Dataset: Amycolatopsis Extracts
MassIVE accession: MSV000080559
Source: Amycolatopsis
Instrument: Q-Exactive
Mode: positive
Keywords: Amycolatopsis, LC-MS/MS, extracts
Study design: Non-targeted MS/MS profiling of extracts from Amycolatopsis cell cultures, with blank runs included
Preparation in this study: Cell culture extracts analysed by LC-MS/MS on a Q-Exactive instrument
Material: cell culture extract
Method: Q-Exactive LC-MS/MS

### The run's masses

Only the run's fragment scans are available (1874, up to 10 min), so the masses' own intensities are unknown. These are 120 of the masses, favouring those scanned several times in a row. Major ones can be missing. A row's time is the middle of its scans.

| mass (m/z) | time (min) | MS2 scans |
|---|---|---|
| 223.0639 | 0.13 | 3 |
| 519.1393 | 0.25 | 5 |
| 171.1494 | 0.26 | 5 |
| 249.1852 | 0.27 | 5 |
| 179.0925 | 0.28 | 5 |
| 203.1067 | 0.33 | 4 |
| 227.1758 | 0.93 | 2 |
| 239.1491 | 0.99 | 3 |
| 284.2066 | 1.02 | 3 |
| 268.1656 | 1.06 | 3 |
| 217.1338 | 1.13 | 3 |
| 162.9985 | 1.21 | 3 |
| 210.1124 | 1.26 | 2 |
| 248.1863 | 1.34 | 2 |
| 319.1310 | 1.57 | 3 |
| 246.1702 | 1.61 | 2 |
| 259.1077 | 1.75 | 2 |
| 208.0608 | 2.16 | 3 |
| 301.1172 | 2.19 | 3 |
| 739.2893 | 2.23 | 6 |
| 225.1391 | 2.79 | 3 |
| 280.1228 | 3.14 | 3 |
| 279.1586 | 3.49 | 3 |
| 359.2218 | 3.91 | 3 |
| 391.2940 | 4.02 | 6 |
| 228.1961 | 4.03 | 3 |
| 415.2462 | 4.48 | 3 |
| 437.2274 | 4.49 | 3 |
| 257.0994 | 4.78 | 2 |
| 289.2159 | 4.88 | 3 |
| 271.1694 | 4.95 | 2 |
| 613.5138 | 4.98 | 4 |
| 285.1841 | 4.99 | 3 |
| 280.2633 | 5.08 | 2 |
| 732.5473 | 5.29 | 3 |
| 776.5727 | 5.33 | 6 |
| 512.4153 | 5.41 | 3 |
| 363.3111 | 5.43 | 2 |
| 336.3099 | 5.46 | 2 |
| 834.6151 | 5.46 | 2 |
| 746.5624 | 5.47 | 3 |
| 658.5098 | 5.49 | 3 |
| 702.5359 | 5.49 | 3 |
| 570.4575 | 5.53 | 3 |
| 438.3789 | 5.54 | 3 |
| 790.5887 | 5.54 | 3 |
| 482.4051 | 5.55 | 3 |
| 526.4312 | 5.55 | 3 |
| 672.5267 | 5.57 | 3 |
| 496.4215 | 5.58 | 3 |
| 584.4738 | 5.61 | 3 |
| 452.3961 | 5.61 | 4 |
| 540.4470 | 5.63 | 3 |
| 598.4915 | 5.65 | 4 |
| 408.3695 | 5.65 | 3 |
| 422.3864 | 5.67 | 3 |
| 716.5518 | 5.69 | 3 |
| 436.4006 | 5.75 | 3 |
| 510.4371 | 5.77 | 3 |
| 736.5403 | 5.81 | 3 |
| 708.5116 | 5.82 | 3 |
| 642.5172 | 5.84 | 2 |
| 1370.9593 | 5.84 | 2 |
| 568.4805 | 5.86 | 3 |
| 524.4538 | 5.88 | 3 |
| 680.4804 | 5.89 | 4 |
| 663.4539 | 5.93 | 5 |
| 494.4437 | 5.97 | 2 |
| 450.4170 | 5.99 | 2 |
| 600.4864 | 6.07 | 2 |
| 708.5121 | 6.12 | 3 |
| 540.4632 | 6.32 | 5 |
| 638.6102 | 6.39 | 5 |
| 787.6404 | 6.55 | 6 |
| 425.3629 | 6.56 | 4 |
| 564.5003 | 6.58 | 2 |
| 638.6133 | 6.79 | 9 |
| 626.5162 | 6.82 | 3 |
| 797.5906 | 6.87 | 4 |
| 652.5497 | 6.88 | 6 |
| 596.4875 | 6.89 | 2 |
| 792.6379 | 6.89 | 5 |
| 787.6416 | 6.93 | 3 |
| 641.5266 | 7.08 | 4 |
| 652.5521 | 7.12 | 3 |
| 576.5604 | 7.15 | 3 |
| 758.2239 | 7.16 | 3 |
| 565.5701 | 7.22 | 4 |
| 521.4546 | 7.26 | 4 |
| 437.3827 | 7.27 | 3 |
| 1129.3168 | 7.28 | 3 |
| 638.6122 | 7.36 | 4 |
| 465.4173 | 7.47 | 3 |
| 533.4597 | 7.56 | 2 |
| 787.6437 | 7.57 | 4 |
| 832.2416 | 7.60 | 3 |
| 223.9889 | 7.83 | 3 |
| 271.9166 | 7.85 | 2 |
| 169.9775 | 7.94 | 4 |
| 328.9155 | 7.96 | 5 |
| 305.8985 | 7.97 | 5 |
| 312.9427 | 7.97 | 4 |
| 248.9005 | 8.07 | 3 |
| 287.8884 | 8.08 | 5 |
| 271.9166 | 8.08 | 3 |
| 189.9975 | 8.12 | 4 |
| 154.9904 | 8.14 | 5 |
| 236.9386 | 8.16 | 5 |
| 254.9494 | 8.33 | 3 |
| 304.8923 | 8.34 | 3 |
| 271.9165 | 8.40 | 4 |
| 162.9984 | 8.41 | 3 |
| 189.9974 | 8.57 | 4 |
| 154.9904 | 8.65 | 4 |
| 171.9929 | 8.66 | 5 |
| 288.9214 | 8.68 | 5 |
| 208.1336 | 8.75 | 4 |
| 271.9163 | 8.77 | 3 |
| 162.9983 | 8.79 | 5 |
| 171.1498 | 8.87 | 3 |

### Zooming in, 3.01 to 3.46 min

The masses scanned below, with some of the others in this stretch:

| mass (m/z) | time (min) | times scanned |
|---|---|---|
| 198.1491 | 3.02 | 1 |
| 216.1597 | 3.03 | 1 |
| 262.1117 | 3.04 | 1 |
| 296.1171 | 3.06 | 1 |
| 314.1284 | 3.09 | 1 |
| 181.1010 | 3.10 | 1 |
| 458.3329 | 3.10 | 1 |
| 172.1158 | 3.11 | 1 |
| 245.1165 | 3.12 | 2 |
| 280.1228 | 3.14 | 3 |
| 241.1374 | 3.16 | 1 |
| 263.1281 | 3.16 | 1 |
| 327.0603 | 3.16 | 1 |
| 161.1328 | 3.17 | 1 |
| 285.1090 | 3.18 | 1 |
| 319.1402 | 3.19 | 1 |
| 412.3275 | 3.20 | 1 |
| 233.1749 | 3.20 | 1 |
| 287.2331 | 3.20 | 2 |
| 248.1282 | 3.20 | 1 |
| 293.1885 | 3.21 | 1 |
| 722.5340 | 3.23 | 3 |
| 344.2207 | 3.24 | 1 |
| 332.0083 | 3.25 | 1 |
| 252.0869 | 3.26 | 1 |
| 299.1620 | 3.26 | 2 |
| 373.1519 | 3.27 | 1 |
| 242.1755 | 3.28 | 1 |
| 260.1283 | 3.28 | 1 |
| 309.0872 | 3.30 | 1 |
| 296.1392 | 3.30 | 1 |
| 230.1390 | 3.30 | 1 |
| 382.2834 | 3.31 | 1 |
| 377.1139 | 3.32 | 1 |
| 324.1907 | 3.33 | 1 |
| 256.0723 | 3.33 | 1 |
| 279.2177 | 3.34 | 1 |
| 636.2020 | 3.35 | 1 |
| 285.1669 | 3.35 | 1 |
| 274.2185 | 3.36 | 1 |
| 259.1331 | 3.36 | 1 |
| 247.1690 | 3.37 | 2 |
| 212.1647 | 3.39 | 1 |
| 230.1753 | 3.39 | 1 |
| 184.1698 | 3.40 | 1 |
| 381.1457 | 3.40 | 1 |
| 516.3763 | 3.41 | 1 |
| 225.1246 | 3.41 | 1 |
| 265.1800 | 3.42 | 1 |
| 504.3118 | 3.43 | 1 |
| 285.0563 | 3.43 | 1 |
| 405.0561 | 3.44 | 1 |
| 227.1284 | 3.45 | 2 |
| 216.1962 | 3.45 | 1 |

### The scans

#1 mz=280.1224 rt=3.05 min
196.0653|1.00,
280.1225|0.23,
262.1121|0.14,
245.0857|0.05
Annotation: Likely formula C12H17N5OS ([M+H]+, ion C12H18N5OS+).
Assigned peaks:
- 196.0653 = C7H10N5S+ loss of C5H8O
- 245.0857 = C12H13N4S+ loss of H2O + NH3
- 262.1121 = C12H16N5S+ loss of H2O
- 280.1225 = C12H18N5OS+ precursor
Chance of each structure for C12H17N5OS [M+H]+:
- CSc1nc(NCC=C(C)CO)c2c(ncn2C)n1 (0.19)
- CSc1nc(NCC=C(C)CO)c2ncn(C)c2n1 (in silico) (0.06)
- CSc1nc(N(C)CC=C(C)CO)c2[nH]cnc2n1 (in silico) (0.04)
- not listed (0.71)

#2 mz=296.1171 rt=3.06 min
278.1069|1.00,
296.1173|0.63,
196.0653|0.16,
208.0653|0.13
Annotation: Neutral losses: H2O to 278.1069. Candidate ion formulas, none certain: C14H19ClN3O2+, score 0.12.

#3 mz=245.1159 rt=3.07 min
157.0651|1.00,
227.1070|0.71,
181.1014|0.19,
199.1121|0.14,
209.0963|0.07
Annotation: Likely formula C15H16O3 ([M+H]+, ion C15H17O3+).
Assigned peaks:
- 157.0651 = C11H9O+ loss of C4H8O2
- 181.1014 = C14H13+ loss of CH2O2 + H2O
- 199.1121 = C14H15O+ loss of CH2O2
- 209.0963 = C15H13O+ loss of 2 H2O
- 227.1070 = C15H15O2+ loss of H2O

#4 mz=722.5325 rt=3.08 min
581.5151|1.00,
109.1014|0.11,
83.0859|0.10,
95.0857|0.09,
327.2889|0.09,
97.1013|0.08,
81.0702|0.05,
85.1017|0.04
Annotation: Best ion formula, uncertain: C38H77NO9P+.
Assigned peaks:
- 81.0702 = C6H9+
- 83.0859 = C6H11+
- 85.1017 = C6H13+
- 95.0857 = C7H11+
- 97.1013 = C7H13+
- 109.1014 = C8H13+
- 327.2889 = C20H39O3+
- 581.5151 = C36H69O5+

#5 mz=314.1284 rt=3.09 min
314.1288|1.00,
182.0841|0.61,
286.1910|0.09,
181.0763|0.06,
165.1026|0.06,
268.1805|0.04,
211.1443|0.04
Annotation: Low-mass fragments fit 165.1026 C9H13N2O+. Candidate ion formulas, none certain: C20H16N3O+, score 0.21; C12H20N5O3S+, score 0.12.

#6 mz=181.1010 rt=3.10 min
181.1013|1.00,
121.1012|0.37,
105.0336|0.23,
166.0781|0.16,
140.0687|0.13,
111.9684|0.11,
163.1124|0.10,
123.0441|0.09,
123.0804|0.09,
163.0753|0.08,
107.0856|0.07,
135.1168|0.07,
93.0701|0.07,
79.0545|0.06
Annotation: Best ion formula, uncertain: C14H13+.

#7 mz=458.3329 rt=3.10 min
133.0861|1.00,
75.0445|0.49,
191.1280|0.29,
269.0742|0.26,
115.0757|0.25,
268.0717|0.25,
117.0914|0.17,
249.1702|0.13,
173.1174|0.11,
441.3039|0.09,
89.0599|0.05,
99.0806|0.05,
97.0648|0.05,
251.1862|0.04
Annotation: Likely formula C21H44O9 ([M+NH4]+, ion C21H48NO9+).
Assigned peaks:
- 75.0445 = C3H7O2+
- 89.0599 = C4H9O2+
- 97.0648 = C6H9O+
- 99.0806 = C6H11O+
- 115.0757 = C6H11O2+
- 117.0914 = C6H13O2+
- 133.0861 = C6H13O3+
- 173.1174 = C9H17O3+
- 191.1280 = C9H19O4+
- 249.1702 = C12H25O5+
- 251.1862 = C12H27O5+
- 441.3039 = C21H45O9+ loss of NH3

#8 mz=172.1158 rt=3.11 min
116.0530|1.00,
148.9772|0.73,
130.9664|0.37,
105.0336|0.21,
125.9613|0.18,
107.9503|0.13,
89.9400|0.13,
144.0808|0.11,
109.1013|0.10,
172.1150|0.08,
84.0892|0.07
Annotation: Neutral losses: C4H8 to 116.0530. Low-mass fragments fit 109.1013 C8H13+.

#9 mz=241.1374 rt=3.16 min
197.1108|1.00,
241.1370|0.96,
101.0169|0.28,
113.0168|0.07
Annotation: Likely formula C12H20N2OS ([M+H]+, ion C12H21N2OS+).
Assigned peaks:
- 101.0169 = C3H5N2S+
- 113.0168 = C4H5N2S+
- 197.1108 = C10H17N2S+ loss of C2H4O
- 241.1370 = C12H21N2OS+ precursor
Chance of each structure for C12H20N2OS [M+H]+:
- Cc1nc(N2CCC(C)(C)C2)sc1C(C)O (0.12)
- CC(C)CNc1nc2c(s1)C(C)OC(C)C2 (0.05)
- Cc1nc(N2CCC(C)CC2)sc1C(C)O (0.04)
- not listed (0.79)

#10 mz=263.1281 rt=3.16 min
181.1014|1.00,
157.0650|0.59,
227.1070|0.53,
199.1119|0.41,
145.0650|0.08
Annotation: Composition C15H19O4+; not identified further.
Assigned peaks:
- 145.0650 = C10H9O+
- 157.0650 = C11H9O+
- 181.1014 = C14H13+
- 199.1119 = C14H15O+ loss of CH2O2 + H2O
- 227.1070 = C15H15O2+ loss of 2 H2O

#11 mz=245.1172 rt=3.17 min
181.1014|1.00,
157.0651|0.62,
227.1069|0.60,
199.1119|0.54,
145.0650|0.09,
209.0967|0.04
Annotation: Likely formula C15H16O3 ([M+H]+, ion C15H17O3+).
Assigned peaks:
- 145.0650 = C10H9O+
- 157.0651 = C11H9O+ loss of C4H8O2
- 181.1014 = C14H13+ loss of CH2O2 + H2O
- 199.1119 = C14H15O+ loss of CH2O2
- 209.0967 = C15H13O+ loss of 2 H2O
- 227.1069 = C15H15O2+ loss of H2O

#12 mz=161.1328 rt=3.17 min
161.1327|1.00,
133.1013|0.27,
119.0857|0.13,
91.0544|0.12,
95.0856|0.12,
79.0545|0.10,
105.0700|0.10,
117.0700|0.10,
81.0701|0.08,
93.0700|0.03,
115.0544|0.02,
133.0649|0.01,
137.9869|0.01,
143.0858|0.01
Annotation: Composition C12H17+; not identified further.
Assigned peaks:
- 79.0545 = C6H7+ loss of C6H10
- 81.0701 = C6H9+ loss of C6H8
- 91.0544 = C7H7+ loss of C5H10
- 93.0700 = C7H9+ loss of C5H8
- 95.0856 = C7H11+ loss of C5H6
- 105.0700 = C8H9+ loss of C4H8
- 117.0700 = C9H9+ loss of C3H8
- 119.0857 = C9H11+ loss of C3H6
- 133.1013 = C10H13+ loss of C2H4
- 161.1327 = C12H17+ precursor

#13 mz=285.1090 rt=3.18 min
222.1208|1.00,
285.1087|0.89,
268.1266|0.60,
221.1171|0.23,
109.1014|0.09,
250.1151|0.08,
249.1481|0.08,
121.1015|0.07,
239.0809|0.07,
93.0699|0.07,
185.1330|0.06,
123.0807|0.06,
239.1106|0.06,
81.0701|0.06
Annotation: Low-mass fragments fit 123.0807 C8H11O+, 121.1015 C9H13+, 109.1014 C8H13+, 93.0699 C7H9+, 81.0701 C6H9+.

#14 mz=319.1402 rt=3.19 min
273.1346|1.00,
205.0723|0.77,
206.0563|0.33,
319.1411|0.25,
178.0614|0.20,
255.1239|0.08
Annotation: Likely formula C15H18N4O4 ([M+H]+, ion C15H19N4O4+).
Assigned peaks:
- 178.0614 = C8H8N3O2+
- 205.0723 = C9H9N4O2+
- 206.0563 = C9H8N3O3+
- 255.1239 = C14H15N4O+ loss of CH2O2 + H2O
- 273.1346 = C14H17N4O2+ loss of CH2O2
- 319.1411 = C15H19N4O4+ precursor
Chance of each structure for C15H18N4O4 [M+H]+:
- CCC(C)C(NC(=O)c1ccc2nc(C)[nH]c(=O)c2n1)C(=O)O (in silico) (0.15)
- not listed (0.85)

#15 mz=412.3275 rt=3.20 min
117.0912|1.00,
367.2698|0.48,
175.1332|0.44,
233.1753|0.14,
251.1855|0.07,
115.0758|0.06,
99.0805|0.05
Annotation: Best ion formula, uncertain: C20H46NO7+.
Assigned peaks:
- 99.0805 = C6H11O+
- 115.0758 = C6H11O2+
- 117.0912 = C6H13O2+
- 175.1332 = C9H19O3+
- 251.1855 = C12H27O5+
- 367.2698 = C18H39O7+ loss of C2H7N
Chance of each structure for C20H42O7 [M+NH4]+:
- CCOCC(C)OCC(C)OCC(C)OCC(C)OCC(C)OCC(C)O (0.32)
- CCOC(C)COC(C)COC(C)COC(C)COC(C)COC(C)CO (0.15)
- not listed (0.53)

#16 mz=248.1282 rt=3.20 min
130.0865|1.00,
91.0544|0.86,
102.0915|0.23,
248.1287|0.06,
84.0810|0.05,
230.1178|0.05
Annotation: Likely formula C14H17NO3 ([M+H]+, ion C14H18NO3+).
Assigned peaks:
- 84.0810 = C5H10N+
- 91.0544 = C7H7+
- 102.0915 = C5H12NO+
- 130.0865 = C6H12NO2+
- 230.1178 = C14H16NO2+ loss of H2O
- 248.1287 = C14H18NO3+ precursor
Chance of each structure for C14H17NO3 [M+H]+:
- CC1(C)COC(=O)C1NC(=O)Cc1ccccc1 (in silico) (0.16)
- N-(4,5-dimethyl-2-oxooxolan-3-yl)-2-phenylacetamide, CC1OC(=O)C(NC(=O)Cc2ccccc2)C1C (0.07)
- not listed (0.77)

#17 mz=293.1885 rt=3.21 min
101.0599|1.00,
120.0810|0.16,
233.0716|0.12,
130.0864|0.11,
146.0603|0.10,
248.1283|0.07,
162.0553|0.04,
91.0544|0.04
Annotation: Low-mass fragments fit 101.0599 C5H9O2+.

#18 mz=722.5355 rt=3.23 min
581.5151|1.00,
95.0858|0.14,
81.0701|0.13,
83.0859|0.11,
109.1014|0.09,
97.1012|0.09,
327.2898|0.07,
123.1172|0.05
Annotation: Best ion formula, uncertain: C38H77NO9P+.
Assigned peaks:
- 81.0701 = C6H9+
- 83.0859 = C6H11+
- 95.0858 = C7H11+
- 97.1012 = C7H13+
- 109.1014 = C8H13+
- 123.1172 = C9H15+
- 327.2898 = C20H39O3+
- 581.5151 = C36H69O5+

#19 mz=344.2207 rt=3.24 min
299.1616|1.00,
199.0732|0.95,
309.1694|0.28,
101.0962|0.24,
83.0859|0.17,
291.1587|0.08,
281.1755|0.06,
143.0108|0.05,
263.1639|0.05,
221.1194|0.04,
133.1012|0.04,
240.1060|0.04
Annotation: Neutral losses: C2H7N to 299.1616. Low-mass fragments fit 83.0859 C6H11+.

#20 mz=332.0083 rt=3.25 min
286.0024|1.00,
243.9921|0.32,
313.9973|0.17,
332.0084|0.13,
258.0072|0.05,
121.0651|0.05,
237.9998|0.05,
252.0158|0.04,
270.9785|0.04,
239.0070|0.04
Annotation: Likely formula C12H13NO4S3 ([M+H]+, ion C12H14NO4S3+).
Assigned peaks:
- 121.0651 = C8H9O+
- 237.9998 = C10H8NO2S2+ loss of C2H6O2S
- 243.9921 = C9H10NOS3+ loss of C3H4O3
- 252.0158 = C11H10NO2S2+ loss of CH4O2S
- 258.0072 = C10H12NOS3+ loss of C2H2O3
- 286.0024 = C11H12NO2S3+ loss of CH2O2
- 313.9973 = C12H12NO3S3+ loss of H2O
- 332.0084 = C12H14NO4S3+ precursor

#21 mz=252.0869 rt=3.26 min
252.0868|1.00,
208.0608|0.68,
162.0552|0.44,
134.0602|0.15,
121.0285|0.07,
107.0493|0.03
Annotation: Likely formula C12H13NO5 ([M+H]+, ion C12H14NO5+). Class: Carboxylic acids and derivatives.
Assigned peaks:
- 107.0493 = C7H7O+
- 121.0285 = C7H5O2+
- 134.0602 = C8H8NO+
- 162.0552 = C9H8NO2+ loss of C3H6O3
- 208.0608 = C10H10NO4+ loss of C2H4O
- 252.0868 = C12H14NO5+ precursor

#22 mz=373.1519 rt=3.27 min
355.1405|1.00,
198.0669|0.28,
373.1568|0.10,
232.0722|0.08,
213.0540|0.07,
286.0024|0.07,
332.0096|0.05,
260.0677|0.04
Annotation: Likely formula C18H20N4O5 ([M+H]+, ion C18H21N4O5+). Class: Carboxylic acids and derivatives.
Assigned peaks:
- 198.0669 = C11H8N3O+
- 213.0540 = C13H9O3+
- 232.0722 = C11H10N3O3+
- 260.0677 = C12H10N3O4+
- 355.1405 = C18H19N4O4+ loss of H2O

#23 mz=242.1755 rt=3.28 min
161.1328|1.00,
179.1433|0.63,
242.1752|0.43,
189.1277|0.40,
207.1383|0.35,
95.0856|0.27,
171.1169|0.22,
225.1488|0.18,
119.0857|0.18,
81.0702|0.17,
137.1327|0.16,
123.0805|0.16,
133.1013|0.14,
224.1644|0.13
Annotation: Composition C13H24NO3+; not identified further.
Assigned peaks:
- 81.0702 = C6H9+
- 95.0856 = C7H11+
- 119.0857 = C9H11+
- 123.0805 = C8H11O+
- 133.1013 = C10H13+
- 137.1327 = C10H17+
- 161.1328 = C12H17+
- 171.1169 = C13H15+
- 179.1433 = C12H19O+ loss of CH5NO2
- 189.1277 = C13H17O+ loss of 2 H2O + NH3
- 207.1383 = C13H19O2+ loss of H2O + NH3
- 224.1644 = C13H22NO2+ loss of H2O
- 225.1488 = C13H21O3+ loss of NH3
- 242.1752 = C13H24NO3+ precursor

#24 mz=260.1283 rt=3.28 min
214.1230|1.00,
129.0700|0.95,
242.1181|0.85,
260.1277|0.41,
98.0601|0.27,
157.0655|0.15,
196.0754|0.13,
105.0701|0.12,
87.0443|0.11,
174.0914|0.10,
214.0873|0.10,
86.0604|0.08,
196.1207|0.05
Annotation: Likely formula C15H17NO3 ([M+H]+, ion C15H18NO3+).
Assigned peaks:
- 86.0604 = C4H8NO+
- 87.0443 = C4H7O2+
- 98.0601 = C5H8NO+
- 105.0701 = C8H9+
- 129.0700 = C10H9+
- 157.0655 = C11H9O+
- 174.0914 = C11H12NO+ loss of C4H6O2
- 196.0754 = C13H10NO+
- 214.0873 = C13H12NO2+ loss of C2H6O
- 214.1230 = C14H16NO+ loss of CH2O2
- 242.1181 = C15H16NO2+ loss of H2O
- 260.1277 = C15H18NO3+ precursor

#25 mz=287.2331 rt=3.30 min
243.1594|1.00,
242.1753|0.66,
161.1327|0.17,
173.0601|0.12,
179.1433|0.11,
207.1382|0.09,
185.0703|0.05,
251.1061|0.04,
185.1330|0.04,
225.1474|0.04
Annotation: Composition C15H31N2O3+; not identified further. This scan alone may not settle the call. Much of the strong signal is not assigned to this ion.

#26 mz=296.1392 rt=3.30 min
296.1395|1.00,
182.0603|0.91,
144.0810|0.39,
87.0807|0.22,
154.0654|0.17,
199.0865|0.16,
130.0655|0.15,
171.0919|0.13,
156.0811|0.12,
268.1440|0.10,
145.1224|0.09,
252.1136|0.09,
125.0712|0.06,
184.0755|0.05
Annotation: Likely formula C17H17N3O2 ([M+H]+, ion C17H18N3O2+).
Assigned peaks:
- 87.0807 = C5H11O+
- 125.0712 = C6H9N2O+
- 130.0655 = C9H8N+
- 144.0810 = C10H10N+
- 154.0654 = C11H8N+
- 156.0811 = C11H10N+
- 171.0919 = C11H11N2+
- 182.0603 = C12H8NO+
- 184.0755 = C12H10NO+
- 199.0865 = C12H11N2O+ loss of C5H7NO
- 252.1136 = C15H14N3O+ loss of C2H4O
- 268.1440 = C16H18N3O+ loss of CO
- 296.1395 = C17H18N3O2+ precursor
Chance of each structure for C17H17N3O2 [M+H]+:
- O=C1C2Cc3c([nH]c4ccccc34)CN2C(=O)C2CCCN12 (0.48)
- Cc1[nH]c2ccccc2c1C=C1NC(=O)C2CCCN2C1=O (0.05)
- O=C1C2Cc3c([nH]c4ccccc34)CN2C(=O)CN1C1CC1 (0.04)
- not listed (0.43)

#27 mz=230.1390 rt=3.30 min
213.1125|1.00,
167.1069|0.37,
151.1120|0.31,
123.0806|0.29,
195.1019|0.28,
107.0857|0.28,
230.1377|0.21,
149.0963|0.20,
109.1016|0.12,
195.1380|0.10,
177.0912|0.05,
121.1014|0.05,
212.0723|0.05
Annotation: Composition C11H20NO4+; not identified further.
Assigned peaks:
- 107.0857 = C8H11+
- 109.1016 = C8H13+
- 121.1014 = C9H13+
- 123.0806 = C8H11O+
- 149.0963 = C10H13O+
- 151.1120 = C10H15O+ loss of CH5NO3
- 167.1069 = C10H15O2+ loss of CH5NO2
- 177.0912 = C11H13O2+ loss of 2 H2O + NH3
- 195.1019 = C11H15O3+ loss of H2O + NH3
- 213.1125 = C11H17O4+ loss of NH3
- 230.1377 = C11H20NO4+ precursor

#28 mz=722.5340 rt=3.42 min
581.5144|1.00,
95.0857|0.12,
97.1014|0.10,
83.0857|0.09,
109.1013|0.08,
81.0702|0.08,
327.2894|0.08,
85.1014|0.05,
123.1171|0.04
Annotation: Best ion formula, uncertain: C38H77NO9P+.
Assigned peaks:
- 81.0702 = C6H9+
- 83.0857 = C6H11+
- 85.1014 = C6H13+
- 95.0857 = C7H11+
- 97.1014 = C7H13+
- 109.1013 = C8H13+
- 123.1171 = C9H15+
- 327.2894 = C20H39O3+
- 581.5144 = C36H69O5+

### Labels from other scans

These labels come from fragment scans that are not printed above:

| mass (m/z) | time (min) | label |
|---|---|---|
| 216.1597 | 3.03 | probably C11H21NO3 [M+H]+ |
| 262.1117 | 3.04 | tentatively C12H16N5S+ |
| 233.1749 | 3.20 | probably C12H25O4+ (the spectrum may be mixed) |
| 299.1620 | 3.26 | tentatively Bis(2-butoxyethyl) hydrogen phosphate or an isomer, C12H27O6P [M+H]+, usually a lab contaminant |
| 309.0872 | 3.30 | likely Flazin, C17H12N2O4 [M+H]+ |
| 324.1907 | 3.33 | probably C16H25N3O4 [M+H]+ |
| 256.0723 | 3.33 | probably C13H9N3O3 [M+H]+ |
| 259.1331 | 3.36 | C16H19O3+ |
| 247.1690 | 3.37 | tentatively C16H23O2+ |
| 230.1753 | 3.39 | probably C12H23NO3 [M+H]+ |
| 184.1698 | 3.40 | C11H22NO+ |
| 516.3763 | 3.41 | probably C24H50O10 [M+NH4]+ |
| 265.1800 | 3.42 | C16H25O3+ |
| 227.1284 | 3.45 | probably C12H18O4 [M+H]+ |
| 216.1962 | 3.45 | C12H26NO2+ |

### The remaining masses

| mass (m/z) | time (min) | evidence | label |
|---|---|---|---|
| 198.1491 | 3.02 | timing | probably [M+H-H2O]+ of the molecule that gives 216.1597 (C11H21NO3) |
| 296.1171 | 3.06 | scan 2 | no label |
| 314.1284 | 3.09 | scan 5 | no label |
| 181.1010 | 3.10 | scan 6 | tentatively C14H13+ |
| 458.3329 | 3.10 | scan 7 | probably C21H44O9 [M+NH4]+ |
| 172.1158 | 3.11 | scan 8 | no label |
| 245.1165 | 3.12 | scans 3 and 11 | probably C15H16O3 [M+H]+ |
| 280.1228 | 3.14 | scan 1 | probably C12H17N5OS [M+H]+ |
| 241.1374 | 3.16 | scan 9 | probably C12H20N2OS [M+H]+ |
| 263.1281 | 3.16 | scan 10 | C15H19O4+ |
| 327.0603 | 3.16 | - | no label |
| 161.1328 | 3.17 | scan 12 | C12H17+ |
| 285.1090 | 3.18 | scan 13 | no label |
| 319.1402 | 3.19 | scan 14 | probably C15H18N4O4 [M+H]+ |
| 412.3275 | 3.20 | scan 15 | tentatively C20H46NO7+ |
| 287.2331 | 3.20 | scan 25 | probably C15H31N2O3+ (the spectrum may be mixed) |
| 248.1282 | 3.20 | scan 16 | probably C14H17NO3 [M+H]+ |
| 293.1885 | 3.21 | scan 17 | no label |
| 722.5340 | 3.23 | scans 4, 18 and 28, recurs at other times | tentatively C38H77NO9P+ (perhaps background, or a peak's tail) |
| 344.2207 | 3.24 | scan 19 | no label |
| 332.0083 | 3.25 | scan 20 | probably C12H13NO4S3 [M+H]+ |
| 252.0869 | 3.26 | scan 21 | probably C12H13NO5 [M+H]+ |
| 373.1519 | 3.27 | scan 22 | probably C18H20N4O5 [M+H]+ |
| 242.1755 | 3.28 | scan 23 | C13H24NO3+ |
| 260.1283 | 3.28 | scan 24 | probably C15H17NO3 [M+H]+ |
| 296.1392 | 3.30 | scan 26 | probably C17H17N3O2 [M+H]+ |
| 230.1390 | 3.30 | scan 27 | C11H20NO4+ |
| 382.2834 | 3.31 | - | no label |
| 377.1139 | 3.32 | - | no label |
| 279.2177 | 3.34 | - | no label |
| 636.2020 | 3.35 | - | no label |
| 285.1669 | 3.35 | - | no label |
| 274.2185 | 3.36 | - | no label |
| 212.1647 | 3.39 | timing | probably [M+H-H2O]+ of the molecule that gives 230.1753 (C12H23NO3) |
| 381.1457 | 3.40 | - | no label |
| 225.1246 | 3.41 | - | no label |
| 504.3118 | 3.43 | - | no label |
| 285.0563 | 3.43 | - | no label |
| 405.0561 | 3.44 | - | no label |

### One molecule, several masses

- At 3.03 min, 2 masses probably come from one molecule, C11H21NO3: 216.1597 [M+H]+ and 198.1491 [M+H-H2O]+.
- At 3.39 min, 2 masses probably come from one molecule, C12H23NO3: 230.1753 [M+H]+ and 212.1647 [M+H-H2O]+.